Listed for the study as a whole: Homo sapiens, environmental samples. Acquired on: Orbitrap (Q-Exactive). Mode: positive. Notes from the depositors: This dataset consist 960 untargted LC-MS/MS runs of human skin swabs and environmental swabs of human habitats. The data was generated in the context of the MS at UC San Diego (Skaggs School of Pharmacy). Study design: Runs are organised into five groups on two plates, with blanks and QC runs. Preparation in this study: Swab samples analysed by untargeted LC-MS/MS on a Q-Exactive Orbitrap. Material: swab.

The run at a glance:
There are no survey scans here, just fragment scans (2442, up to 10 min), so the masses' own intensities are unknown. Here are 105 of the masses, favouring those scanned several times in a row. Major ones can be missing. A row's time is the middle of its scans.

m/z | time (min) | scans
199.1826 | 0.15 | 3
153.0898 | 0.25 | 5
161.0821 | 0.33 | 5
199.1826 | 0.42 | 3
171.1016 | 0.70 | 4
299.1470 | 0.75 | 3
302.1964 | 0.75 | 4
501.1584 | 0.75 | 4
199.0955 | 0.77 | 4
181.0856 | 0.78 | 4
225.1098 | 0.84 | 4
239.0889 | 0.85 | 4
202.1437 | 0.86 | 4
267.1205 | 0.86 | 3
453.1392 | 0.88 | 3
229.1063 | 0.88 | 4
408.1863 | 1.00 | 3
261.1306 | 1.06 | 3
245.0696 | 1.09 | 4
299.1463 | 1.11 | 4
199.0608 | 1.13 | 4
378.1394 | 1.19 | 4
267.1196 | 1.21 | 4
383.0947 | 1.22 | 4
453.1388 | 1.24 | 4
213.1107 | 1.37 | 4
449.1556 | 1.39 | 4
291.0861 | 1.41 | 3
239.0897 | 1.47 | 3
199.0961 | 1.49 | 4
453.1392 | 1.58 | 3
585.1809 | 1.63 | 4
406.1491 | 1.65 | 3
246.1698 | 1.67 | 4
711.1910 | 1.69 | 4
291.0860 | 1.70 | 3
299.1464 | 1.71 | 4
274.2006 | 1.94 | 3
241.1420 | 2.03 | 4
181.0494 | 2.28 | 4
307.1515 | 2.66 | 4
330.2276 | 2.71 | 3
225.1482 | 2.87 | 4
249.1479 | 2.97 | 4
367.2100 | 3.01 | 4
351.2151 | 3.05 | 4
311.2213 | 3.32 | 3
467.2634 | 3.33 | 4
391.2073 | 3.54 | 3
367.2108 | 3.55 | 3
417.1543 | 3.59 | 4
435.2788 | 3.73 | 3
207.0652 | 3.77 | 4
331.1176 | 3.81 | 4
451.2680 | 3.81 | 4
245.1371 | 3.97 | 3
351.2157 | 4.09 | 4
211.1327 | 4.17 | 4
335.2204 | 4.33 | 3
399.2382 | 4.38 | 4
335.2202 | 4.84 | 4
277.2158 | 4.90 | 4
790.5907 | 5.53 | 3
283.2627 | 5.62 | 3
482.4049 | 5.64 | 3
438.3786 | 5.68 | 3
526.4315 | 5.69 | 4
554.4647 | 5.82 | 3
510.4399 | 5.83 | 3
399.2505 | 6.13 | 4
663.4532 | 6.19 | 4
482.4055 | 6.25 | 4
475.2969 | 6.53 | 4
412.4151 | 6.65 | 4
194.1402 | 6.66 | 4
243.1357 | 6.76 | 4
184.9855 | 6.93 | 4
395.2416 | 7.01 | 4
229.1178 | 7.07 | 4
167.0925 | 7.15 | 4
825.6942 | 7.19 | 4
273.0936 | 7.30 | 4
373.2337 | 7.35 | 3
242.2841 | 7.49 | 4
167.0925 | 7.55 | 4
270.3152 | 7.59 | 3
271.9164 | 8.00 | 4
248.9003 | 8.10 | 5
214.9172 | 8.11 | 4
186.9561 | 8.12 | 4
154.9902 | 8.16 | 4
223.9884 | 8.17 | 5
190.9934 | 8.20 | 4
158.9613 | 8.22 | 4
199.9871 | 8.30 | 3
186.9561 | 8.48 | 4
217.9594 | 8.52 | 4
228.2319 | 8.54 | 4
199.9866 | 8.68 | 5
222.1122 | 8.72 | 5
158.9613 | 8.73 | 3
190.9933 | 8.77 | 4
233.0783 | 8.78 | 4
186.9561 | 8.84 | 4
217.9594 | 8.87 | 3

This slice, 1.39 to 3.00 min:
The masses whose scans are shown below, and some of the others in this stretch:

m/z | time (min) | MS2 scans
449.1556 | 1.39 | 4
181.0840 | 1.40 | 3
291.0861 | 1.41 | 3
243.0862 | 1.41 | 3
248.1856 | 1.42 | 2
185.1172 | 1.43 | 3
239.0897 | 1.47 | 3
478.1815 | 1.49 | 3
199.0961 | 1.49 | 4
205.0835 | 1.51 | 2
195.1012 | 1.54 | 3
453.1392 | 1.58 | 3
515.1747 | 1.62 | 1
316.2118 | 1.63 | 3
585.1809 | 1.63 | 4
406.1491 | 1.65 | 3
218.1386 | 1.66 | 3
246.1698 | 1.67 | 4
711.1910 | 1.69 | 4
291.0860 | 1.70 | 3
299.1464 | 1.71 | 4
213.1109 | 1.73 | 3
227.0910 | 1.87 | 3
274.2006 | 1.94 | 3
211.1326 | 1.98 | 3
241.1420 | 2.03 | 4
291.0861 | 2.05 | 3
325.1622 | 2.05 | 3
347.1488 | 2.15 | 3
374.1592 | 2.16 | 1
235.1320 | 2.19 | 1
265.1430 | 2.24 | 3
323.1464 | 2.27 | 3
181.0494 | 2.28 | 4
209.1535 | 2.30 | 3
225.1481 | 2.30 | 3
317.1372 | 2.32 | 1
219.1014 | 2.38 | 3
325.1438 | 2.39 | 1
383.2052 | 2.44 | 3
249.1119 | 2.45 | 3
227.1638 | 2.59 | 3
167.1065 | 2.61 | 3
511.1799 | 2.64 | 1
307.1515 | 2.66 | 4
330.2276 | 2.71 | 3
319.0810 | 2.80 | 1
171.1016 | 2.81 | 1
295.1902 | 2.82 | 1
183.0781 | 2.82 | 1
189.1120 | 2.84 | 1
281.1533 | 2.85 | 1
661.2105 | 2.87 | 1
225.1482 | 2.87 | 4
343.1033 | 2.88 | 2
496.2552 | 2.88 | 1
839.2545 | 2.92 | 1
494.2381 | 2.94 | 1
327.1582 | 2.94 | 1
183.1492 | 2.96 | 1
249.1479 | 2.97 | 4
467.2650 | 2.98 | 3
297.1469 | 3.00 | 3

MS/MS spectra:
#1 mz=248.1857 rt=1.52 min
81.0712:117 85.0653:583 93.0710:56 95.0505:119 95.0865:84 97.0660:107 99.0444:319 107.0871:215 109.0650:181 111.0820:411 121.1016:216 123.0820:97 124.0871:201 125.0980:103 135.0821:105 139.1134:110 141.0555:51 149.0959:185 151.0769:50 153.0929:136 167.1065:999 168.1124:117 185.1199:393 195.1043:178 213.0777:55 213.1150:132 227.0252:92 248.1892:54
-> Likely formula C12H22O4 ([M+NH4]+, ion C12H26NO4+). A better scan would help confirm this.
Peak formulas, by exact mass:
  m/z 85.0653 C5H9O+
  m/z 95.0865 C7H11+
  m/z 99.0444 C5H7O2+
  m/z 109.0650 C7H9O+
  m/z 167.1065 C10H15O2+

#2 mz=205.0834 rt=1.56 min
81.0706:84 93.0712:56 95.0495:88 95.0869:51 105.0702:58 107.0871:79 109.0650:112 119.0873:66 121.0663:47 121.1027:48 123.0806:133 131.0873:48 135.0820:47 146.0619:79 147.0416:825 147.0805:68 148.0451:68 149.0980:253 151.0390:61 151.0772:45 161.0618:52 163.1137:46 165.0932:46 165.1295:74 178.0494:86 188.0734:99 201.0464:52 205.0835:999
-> Best ion formula, uncertain: C10H14NaO3+. A better scan would help confirm this.
Peak formulas, by exact mass:
  m/z 81.0706 C6H9+
  m/z 95.0495 C6H7O+
  m/z 105.0702 C8H9+
  m/z 109.0650 C7H9O+
  m/z 147.0416 C7H8NaO2+
  m/z 147.0805 C10H11O+
  m/z 205.0835 precursor

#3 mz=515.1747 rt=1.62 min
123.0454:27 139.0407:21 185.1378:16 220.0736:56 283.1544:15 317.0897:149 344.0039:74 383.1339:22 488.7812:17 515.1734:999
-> Best ion formula, uncertain: C21H32NaO13+. A better scan would help confirm this.

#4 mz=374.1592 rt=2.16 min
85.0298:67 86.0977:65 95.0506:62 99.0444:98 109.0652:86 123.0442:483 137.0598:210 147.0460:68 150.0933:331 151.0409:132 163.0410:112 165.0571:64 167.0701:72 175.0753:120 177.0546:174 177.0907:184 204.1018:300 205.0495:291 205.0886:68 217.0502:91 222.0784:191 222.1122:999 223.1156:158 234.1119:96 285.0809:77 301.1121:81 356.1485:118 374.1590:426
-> Likely formula C20H23NO6 ([M+H]+, ion C20H24NO6+).
Peak formulas, by exact mass:
  m/z 99.0444 C5H7O2+
  m/z 109.0652 C7H9O+
  m/z 123.0442 C7H7O2+
  m/z 137.0598 C8H9O2+
  m/z 167.0701 C9H11O3+
  m/z 175.0753 C11H11O2+
  m/z 177.0546 C10H9O3+
  m/z 177.0907 C11H13O2+
  m/z 204.1018 C12H14NO2+
  m/z 205.0495 C11H9O4+
  m/z 217.0502 C12H9O4+
  m/z 222.1122 C12H16NO3+
  m/z 234.1119 C13H16NO3+
  m/z 356.1485 C20H22NO5+
  m/z 374.1590 precursor

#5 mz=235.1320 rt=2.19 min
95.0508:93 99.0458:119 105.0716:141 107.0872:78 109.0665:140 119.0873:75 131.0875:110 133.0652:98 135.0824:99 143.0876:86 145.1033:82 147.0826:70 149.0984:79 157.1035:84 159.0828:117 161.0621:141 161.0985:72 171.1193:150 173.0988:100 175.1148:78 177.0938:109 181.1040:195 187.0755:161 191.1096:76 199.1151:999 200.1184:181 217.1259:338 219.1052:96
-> Best ion formula, uncertain: C14H19O3+. A better scan would help confirm this. Some main peaks are unassigned, so the spectrum may be mixed.

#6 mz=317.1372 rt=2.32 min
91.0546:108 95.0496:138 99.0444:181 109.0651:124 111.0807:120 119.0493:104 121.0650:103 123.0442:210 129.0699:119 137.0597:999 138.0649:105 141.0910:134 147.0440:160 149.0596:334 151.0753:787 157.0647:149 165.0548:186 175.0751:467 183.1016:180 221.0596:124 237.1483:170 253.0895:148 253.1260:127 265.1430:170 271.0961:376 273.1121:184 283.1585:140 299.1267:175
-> Composition C18H21O5+; not identified further.
Peak formulas, by exact mass:
  m/z 91.0546 C7H7+
  m/z 95.0496 C6H7O+
  m/z 99.0444 C5H7O2+
  m/z 109.0651 C7H9O+
  m/z 111.0807 C7H11O+
  m/z 119.0493 C8H7O+
  m/z 121.0650 C8H9O+
  m/z 123.0442 C7H7O2+
  m/z 129.0699 C10H9+
  m/z 137.0597 C8H9O2+
  m/z 141.0910 C8H13O2+
  m/z 147.0440 C9H7O2+
  m/z 149.0596 C9H9O2+
  m/z 151.0753 C9H11O2+
  m/z 157.0647 C11H9O+
  m/z 165.0548 C9H9O3+
  m/z 175.0751 C11H11O2+
  m/z 183.1016 C10H15O3+
  m/z 221.0596 C15H9O2+
  m/z 271.0961 C16H15O4+
  m/z 273.1121 C16H17O4+
  m/z 299.1267 C18H19O4+

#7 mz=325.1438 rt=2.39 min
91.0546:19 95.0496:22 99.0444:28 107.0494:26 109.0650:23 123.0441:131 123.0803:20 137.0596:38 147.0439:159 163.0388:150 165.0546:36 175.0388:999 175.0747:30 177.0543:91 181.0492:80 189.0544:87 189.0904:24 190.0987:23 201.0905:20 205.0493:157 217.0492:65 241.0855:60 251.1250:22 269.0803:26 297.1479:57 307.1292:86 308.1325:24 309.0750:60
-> Best ion formula, uncertain: C20H21O4+.
Peak formulas, by exact mass:
  m/z 123.0441 C7H7O2+
  m/z 147.0439 C9H7O2+
  m/z 163.0388 C9H7O3+
  m/z 175.0388 C10H7O3+
  m/z 177.0543 C10H9O3+
  m/z 181.0492 C9H9O4+
  m/z 189.0544 C11H9O3+
  m/z 205.0493 C11H9O4+
  m/z 217.0492 C12H9O4+
  m/z 241.0855 C15H13O3+
  m/z 297.1479 C19H21O3+

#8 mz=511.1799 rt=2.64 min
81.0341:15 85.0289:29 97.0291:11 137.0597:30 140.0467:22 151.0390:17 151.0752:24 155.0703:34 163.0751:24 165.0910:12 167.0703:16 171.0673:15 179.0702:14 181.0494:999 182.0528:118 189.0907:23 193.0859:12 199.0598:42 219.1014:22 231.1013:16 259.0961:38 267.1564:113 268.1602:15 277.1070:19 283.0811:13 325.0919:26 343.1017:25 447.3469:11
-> Composition C24H31O12+; not identified further. Class: Tannins.
Peak formulas, by exact mass:
  m/z 181.0494 C9H9O4+
  m/z 199.0598 C9H11O5+

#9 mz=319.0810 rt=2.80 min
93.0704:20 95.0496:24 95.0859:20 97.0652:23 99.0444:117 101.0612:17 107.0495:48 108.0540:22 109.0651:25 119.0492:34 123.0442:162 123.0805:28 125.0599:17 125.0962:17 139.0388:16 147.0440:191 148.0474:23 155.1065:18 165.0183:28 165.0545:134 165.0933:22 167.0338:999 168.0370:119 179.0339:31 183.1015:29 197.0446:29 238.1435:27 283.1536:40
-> Likely formula C16H14O7 ([M+H]+, ion C16H15O7+). Class: Flavonoids.
Chance of each structure for C16H14O7 [M+H]+:
  O=Cc1c(O)cc(O)c2c1OC(c1ccc(O)c(O)c1)C(O)C2 (0.09)
  O=Cc1c(O)cc2c(c1O)CC(O)C(c1ccc(O)c(O)c1)O2 (0.08)
  other (0.83)
Peak formulas, by exact mass:
  m/z 99.0444 C5H7O2+
  m/z 107.0495 C7H7O+
  m/z 123.0442 C7H7O2+
  m/z 147.0440 C9H7O2+
  m/z 165.0545 C9H9O3+
  m/z 167.0338 C8H7O4+

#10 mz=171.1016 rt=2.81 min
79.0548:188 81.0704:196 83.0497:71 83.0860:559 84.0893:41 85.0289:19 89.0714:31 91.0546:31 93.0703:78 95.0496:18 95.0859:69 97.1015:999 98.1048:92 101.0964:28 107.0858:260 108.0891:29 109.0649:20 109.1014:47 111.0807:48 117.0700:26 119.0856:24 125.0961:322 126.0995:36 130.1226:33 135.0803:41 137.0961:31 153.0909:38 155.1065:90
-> Composition C9H15O3+; not identified further.
Peak formulas, by exact mass:
  m/z 79.0548 C6H7+
  m/z 81.0704 C6H9+
  m/z 83.0497 C5H7O+
  m/z 83.0860 C6H11+
  m/z 93.0703 C7H9+
  m/z 95.0859 C7H11+
  m/z 97.1015 C7H13+
  m/z 107.0858 C8H11+
  m/z 109.1014 C8H13+
  m/z 111.0807 C7H11O+

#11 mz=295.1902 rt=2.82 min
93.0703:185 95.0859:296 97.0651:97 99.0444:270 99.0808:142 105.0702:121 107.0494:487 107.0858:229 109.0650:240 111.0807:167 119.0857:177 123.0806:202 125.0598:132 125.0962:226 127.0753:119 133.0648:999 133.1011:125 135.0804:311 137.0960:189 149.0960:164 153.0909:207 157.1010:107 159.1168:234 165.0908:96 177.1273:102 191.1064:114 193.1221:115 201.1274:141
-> Likely formula C17H26O4 ([M+H]+, ion C17H27O4+).
Peak formulas, by exact mass:
  m/z 93.0703 C7H9+
  m/z 95.0859 C7H11+
  m/z 97.0651 C6H9O+
  m/z 99.0444 C5H7O2+
  m/z 99.0808 C6H11O+
  m/z 105.0702 C8H9+
  m/z 107.0494 C7H7O+
  m/z 107.0858 C8H11+
  m/z 109.0650 C7H9O+
  m/z 111.0807 C7H11O+
  m/z 119.0857 C9H11+
  m/z 125.0598 C7H9O2+
  m/z 127.0753 C7H11O2+
  m/z 133.0648 C9H9O+
  m/z 137.0960 C9H13O+
  m/z 157.1010 C12H13+
  m/z 159.1168 C12H15+
  m/z 165.0908 C10H13O2+
  m/z 177.1273 C12H17O+
  m/z 191.1064 C12H15O2+
  m/z 193.1221 C12H17O2+
  m/z 201.1274 C14H17O+

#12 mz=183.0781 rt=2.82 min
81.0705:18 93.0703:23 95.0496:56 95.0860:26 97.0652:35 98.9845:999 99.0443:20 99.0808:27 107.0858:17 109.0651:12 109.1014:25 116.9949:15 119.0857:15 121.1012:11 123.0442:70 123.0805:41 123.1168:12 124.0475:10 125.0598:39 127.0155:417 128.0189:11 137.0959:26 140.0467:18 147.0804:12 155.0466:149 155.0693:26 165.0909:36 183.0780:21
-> Triethyl phosphate, CCOP(=O)(OCC)OCC; C6H15O4P, [M+H]+. No standard was run. Class: Organic phosphoric acids and derivatives.
Chance of each structure for C6H15O4P [M+H]+:
  Triethyl phosphate, CCOP(=O)(OCC)OCC (0.96)
  other (0.04)
Peak formulas, by exact mass:
  m/z 95.0496 C6H7O+
  m/z 98.9845 H4O4P+
  m/z 127.0155 C2H8O4P+
  m/z 155.0466 C4H12O4P+
  m/z 183.0780 precursor

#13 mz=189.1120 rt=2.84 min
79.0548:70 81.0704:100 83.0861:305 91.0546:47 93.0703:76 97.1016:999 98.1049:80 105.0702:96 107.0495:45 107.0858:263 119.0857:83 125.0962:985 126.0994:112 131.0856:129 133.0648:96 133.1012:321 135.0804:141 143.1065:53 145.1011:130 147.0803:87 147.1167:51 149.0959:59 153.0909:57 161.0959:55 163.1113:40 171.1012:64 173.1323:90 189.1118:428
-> Likely formula C9H16O4 ([M+H]+, ion C9H17O4+).
Chance of each structure for C9H16O4 [M+H]+:
  Azelaic acid, O=C(O)CCCCCCCC(=O)O (0.48)
  3-ethylheptanedioic acid, CCC(CCCC(=O)O)CC(=O)O (0.03)
  3,4-dimethylheptanedioic acid, CC(CCC(=O)O)C(C)CC(=O)O (0.03)
  other (0.46)
Peak formulas, by exact mass:
  m/z 79.0548 C6H7+
  m/z 81.0704 C6H9+
  m/z 83.0861 C6H11+
  m/z 91.0546 C7H7+
  m/z 93.0703 C7H9+
  m/z 97.1016 C7H13+
  m/z 105.0702 C8H9+
  m/z 107.0495 C7H7O+
  m/z 107.0858 C8H11+
  m/z 143.1065 C8H15O2+
  m/z 171.1012 C9H15O3+
  m/z 189.1118 precursor

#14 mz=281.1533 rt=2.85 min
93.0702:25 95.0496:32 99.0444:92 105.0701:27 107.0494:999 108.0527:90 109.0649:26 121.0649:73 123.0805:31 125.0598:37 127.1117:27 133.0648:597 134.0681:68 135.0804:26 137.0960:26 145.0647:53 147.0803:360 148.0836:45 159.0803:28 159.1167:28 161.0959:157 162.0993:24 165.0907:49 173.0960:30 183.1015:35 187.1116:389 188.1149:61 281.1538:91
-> Composition C19H21O2+; not identified further.
Peak formulas, by exact mass:
  m/z 99.0444 C5H7O2+
  m/z 107.0494 C7H7O+
  m/z 121.0649 C8H9O+
  m/z 133.0648 C9H9O+
  m/z 145.0647 C10H9O+
  m/z 147.0803 C10H11O+
  m/z 161.0959 C11H13O+
  m/z 165.0907 C10H13O2+
  m/z 187.1116 C13H15O+
  m/z 281.1538 precursor

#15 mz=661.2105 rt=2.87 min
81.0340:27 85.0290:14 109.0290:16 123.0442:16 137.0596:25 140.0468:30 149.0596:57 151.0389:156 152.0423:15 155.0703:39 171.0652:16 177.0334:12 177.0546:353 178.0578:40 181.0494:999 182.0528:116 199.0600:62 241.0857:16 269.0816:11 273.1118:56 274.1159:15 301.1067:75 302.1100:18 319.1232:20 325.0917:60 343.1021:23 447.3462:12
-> Composition C32H37O15+; not identified further.
Peak formulas, by exact mass:
  m/z 149.0596 C9H9O2+
  m/z 151.0389 C8H7O3+
  m/z 177.0546 C10H9O3+
  m/z 181.0494 C9H9O4+
  m/z 199.0600 C9H11O5+
  m/z 273.1118 C16H17O4+
  m/z 301.1067 C17H17O5+
  m/z 325.0917 C15H17O8+

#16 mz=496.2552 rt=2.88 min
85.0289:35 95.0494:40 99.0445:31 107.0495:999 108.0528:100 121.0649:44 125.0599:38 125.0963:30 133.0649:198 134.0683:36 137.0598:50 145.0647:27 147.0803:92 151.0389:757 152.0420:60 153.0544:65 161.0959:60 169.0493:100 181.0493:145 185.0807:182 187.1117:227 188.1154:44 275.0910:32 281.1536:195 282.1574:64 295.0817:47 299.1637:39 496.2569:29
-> Likely formula C25H34O9 ([M+NH4]+, ion C25H38NO9+).
Chance of each structure for C25H34O9 [M+NH4]+:
  OCC1OC(OC(CCc2ccc(O)cc2)CC(O)CCc2ccc(O)cc2)C(O)C(O)C1O (0.52)
  OCC1OC(OC(CCc2ccc(O)cc2)C(O)CCCc2ccc(O)cc2)C(O)C(O)C1O (0.06)
  other (0.42)
Peak formulas, by exact mass:
  m/z 95.0494 C6H7O+
  m/z 107.0495 C7H7O+
  m/z 121.0649 C8H9O+
  m/z 133.0649 C9H9O+
  m/z 137.0598 C8H9O2+
  m/z 147.0803 C10H11O+
  m/z 151.0389 C8H7O3+
  m/z 153.0544 C8H9O3+
  m/z 161.0959 C11H13O+
  m/z 169.0493 C8H9O4+
  m/z 181.0493 C9H9O4+
  m/z 185.0807 C9H13O4+
  m/z 187.1117 C13H15O+
  m/z 295.0817 C14H15O7+
  m/z 496.2569 precursor

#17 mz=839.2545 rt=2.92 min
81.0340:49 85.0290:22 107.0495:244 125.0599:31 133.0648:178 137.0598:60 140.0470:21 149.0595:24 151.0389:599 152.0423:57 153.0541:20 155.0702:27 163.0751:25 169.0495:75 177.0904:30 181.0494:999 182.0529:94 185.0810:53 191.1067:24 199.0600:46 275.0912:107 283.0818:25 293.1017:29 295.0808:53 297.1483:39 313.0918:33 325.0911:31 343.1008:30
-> Composition C38H47O21+; not identified further. Class: Tannins.
Peak formulas, by exact mass:
  m/z 81.0340 C5H5O+
  m/z 107.0495 C7H7O+
  m/z 133.0648 C9H9O+
  m/z 137.0598 C8H9O2+
  m/z 151.0389 C8H7O3+
  m/z 169.0495 C8H9O4+
  m/z 181.0494 C9H9O4+
  m/z 185.0810 C9H13O4+
  m/z 199.0600 C9H11O5+
  m/z 275.0912 C15H15O5+
  m/z 295.0808 C14H15O7+

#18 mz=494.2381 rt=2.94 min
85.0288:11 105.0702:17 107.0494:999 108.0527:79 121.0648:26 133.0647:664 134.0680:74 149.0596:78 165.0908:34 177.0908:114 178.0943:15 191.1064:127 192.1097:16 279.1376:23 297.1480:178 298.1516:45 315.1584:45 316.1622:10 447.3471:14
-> Putatively 1,7-bis(4-hydroxyphenyl)-5-[(2R,3R,4S,5S,6R)-3,4,5-trihydroxy-6-(hydroxymethyl)oxan-2-yl]oxyheptan-3-one (C25H32O9, [M+NH4]+): C(Cc1ccc(O)cc1)C(=O)CC(CCc1ccc(O)cc1)OC1OC(CO)C(O)C(O)C1O No standard was run, so an isomer is possible.
Peak formulas, by exact mass:
  m/z 85.0288 C4H5O2+
  m/z 105.0702 C8H9+
  m/z 107.0494 C7H7O+
  m/z 121.0648 C8H9O+
  m/z 133.0647 C9H9O+
  m/z 149.0596 C9H9O2+
  m/z 165.0908 C10H13O2+
  m/z 177.0908 C11H13O2+
  m/z 191.1064 C12H15O2+
  m/z 297.1480 C19H21O3+
  m/z 315.1584 C19H23O4+

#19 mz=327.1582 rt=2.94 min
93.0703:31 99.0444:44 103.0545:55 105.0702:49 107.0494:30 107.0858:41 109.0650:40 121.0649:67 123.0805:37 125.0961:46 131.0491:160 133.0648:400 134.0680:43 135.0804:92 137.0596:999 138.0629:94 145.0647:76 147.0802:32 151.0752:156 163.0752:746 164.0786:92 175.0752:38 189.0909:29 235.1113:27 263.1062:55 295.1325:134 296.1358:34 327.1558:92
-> Composition C20H23O4+; not identified further.
Peak formulas, by exact mass:
  m/z 99.0444 C5H7O2+
  m/z 103.0545 C8H7+
  m/z 105.0702 C8H9+
  m/z 107.0858 C8H11+
  m/z 109.0650 C7H9O+
  m/z 121.0649 C8H9O+
  m/z 131.0491 C9H7O+
  m/z 133.0648 C9H9O+
  m/z 137.0596 C8H9O2+
  m/z 145.0647 C10H9O+
  m/z 151.0752 C9H11O2+
  m/z 163.0752 C10H11O2+
  m/z 263.1062 C18H15O2+
  m/z 295.1325 C19H19O3+
  m/z 327.1558 precursor

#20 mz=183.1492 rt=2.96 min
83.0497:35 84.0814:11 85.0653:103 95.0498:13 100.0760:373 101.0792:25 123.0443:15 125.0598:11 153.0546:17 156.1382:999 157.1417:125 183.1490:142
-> Likely formula C10H18N2O ([M+H]+, ion C10H19N2O+).
Peak formulas, by exact mass:
  m/z 85.0653 C5H9O+
  m/z 100.0760 C5H10NO+
  m/z 156.1382 C9H18NO+
  m/z 183.1490 precursor

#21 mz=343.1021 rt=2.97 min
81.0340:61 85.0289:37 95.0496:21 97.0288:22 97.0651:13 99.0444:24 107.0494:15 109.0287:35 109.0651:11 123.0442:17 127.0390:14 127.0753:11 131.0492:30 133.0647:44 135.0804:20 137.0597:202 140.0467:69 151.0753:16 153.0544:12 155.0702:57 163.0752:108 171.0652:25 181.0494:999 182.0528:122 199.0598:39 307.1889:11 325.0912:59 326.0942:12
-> Composition C15H19O9+; not identified further.
Peak formulas, by exact mass:
  m/z 81.0340 C5H5O+
  m/z 133.0647 C9H9O+
  m/z 137.0597 C8H9O2+
  m/z 155.0702 C8H11O3+
  m/z 163.0752 C10H11O2+
  m/z 181.0494 C9H9O4+
  m/z 325.0912 C15H17O8+

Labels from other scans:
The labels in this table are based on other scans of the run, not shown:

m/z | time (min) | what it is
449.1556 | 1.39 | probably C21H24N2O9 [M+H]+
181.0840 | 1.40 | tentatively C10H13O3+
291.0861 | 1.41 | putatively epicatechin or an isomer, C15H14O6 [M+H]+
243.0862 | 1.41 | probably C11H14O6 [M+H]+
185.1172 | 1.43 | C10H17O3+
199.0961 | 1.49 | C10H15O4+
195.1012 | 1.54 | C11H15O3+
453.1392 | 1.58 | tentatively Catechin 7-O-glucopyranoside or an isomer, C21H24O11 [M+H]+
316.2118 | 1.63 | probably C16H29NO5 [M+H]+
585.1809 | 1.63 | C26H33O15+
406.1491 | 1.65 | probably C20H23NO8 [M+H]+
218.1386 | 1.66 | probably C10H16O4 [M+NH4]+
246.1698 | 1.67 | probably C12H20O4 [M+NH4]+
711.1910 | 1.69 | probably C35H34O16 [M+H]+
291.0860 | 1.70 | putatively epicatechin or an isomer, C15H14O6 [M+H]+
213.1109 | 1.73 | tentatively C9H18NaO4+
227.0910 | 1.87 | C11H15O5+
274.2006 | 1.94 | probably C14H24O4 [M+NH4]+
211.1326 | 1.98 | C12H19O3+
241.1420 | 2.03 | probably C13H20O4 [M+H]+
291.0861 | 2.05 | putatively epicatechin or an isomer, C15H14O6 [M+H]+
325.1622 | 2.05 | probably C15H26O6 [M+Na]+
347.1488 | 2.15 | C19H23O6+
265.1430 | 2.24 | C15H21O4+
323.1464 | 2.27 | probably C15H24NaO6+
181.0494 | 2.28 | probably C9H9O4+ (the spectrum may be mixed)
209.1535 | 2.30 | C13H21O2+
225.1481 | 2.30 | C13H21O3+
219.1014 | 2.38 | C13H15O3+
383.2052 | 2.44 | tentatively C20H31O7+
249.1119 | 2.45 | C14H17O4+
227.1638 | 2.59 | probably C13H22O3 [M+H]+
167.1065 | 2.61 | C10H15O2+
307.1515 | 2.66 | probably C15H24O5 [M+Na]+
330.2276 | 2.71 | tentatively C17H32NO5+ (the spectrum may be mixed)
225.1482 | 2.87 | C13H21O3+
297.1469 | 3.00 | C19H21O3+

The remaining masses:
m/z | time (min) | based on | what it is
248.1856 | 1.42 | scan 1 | probably C12H22O4 [M+NH4]+
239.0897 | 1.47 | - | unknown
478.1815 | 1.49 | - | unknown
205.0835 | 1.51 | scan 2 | tentatively C10H14NaO3+
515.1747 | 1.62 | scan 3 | tentatively C21H32NaO13+
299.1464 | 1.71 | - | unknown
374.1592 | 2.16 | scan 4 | probably C20H23NO6 [M+H]+
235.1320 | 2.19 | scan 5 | tentatively C14H19O3+ (the spectrum may be mixed)
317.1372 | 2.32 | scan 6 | C18H21O5+
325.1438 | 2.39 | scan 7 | tentatively C20H21O4+
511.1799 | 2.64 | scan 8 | C24H31O12+
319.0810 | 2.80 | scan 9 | probably C16H14O7 [M+H]+
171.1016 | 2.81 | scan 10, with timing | probably [M+H-H2O]+ of the molecule that gives 189.1120 (C9H16O4)
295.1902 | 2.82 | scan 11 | probably C17H26O4 [M+H]+
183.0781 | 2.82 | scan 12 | Triethyl phosphate, C6H15O4P [M+H]+, usually a lab contaminant
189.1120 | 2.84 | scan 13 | probably C9H16O4 [M+H]+
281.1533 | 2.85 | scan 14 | C19H21O2+
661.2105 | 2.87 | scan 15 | C32H37O15+
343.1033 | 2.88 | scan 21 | C15H19O9+
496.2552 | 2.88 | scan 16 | probably C25H34O9 [M+NH4]+
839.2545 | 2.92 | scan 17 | C38H47O21+
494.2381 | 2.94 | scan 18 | putatively 1,7-bis(4-hydroxyphenyl)-5-[(2R,3R,4S,5S,6R)-3,4,5-trihydroxy-6-(hydroxymethyl)oxan-2-yl]oxyheptan-3-one or an isomer, C25H32O9 [M+NH4]+
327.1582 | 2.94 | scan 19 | C20H23O4+
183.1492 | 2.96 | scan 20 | probably C10H18N2O [M+H]+
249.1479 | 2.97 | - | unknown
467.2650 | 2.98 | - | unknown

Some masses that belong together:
- At 2.84 min, 2 masses probably come from one molecule, C9H16O4: 189.1120 [M+H]+ and 171.1016 [M+H-H2O]+.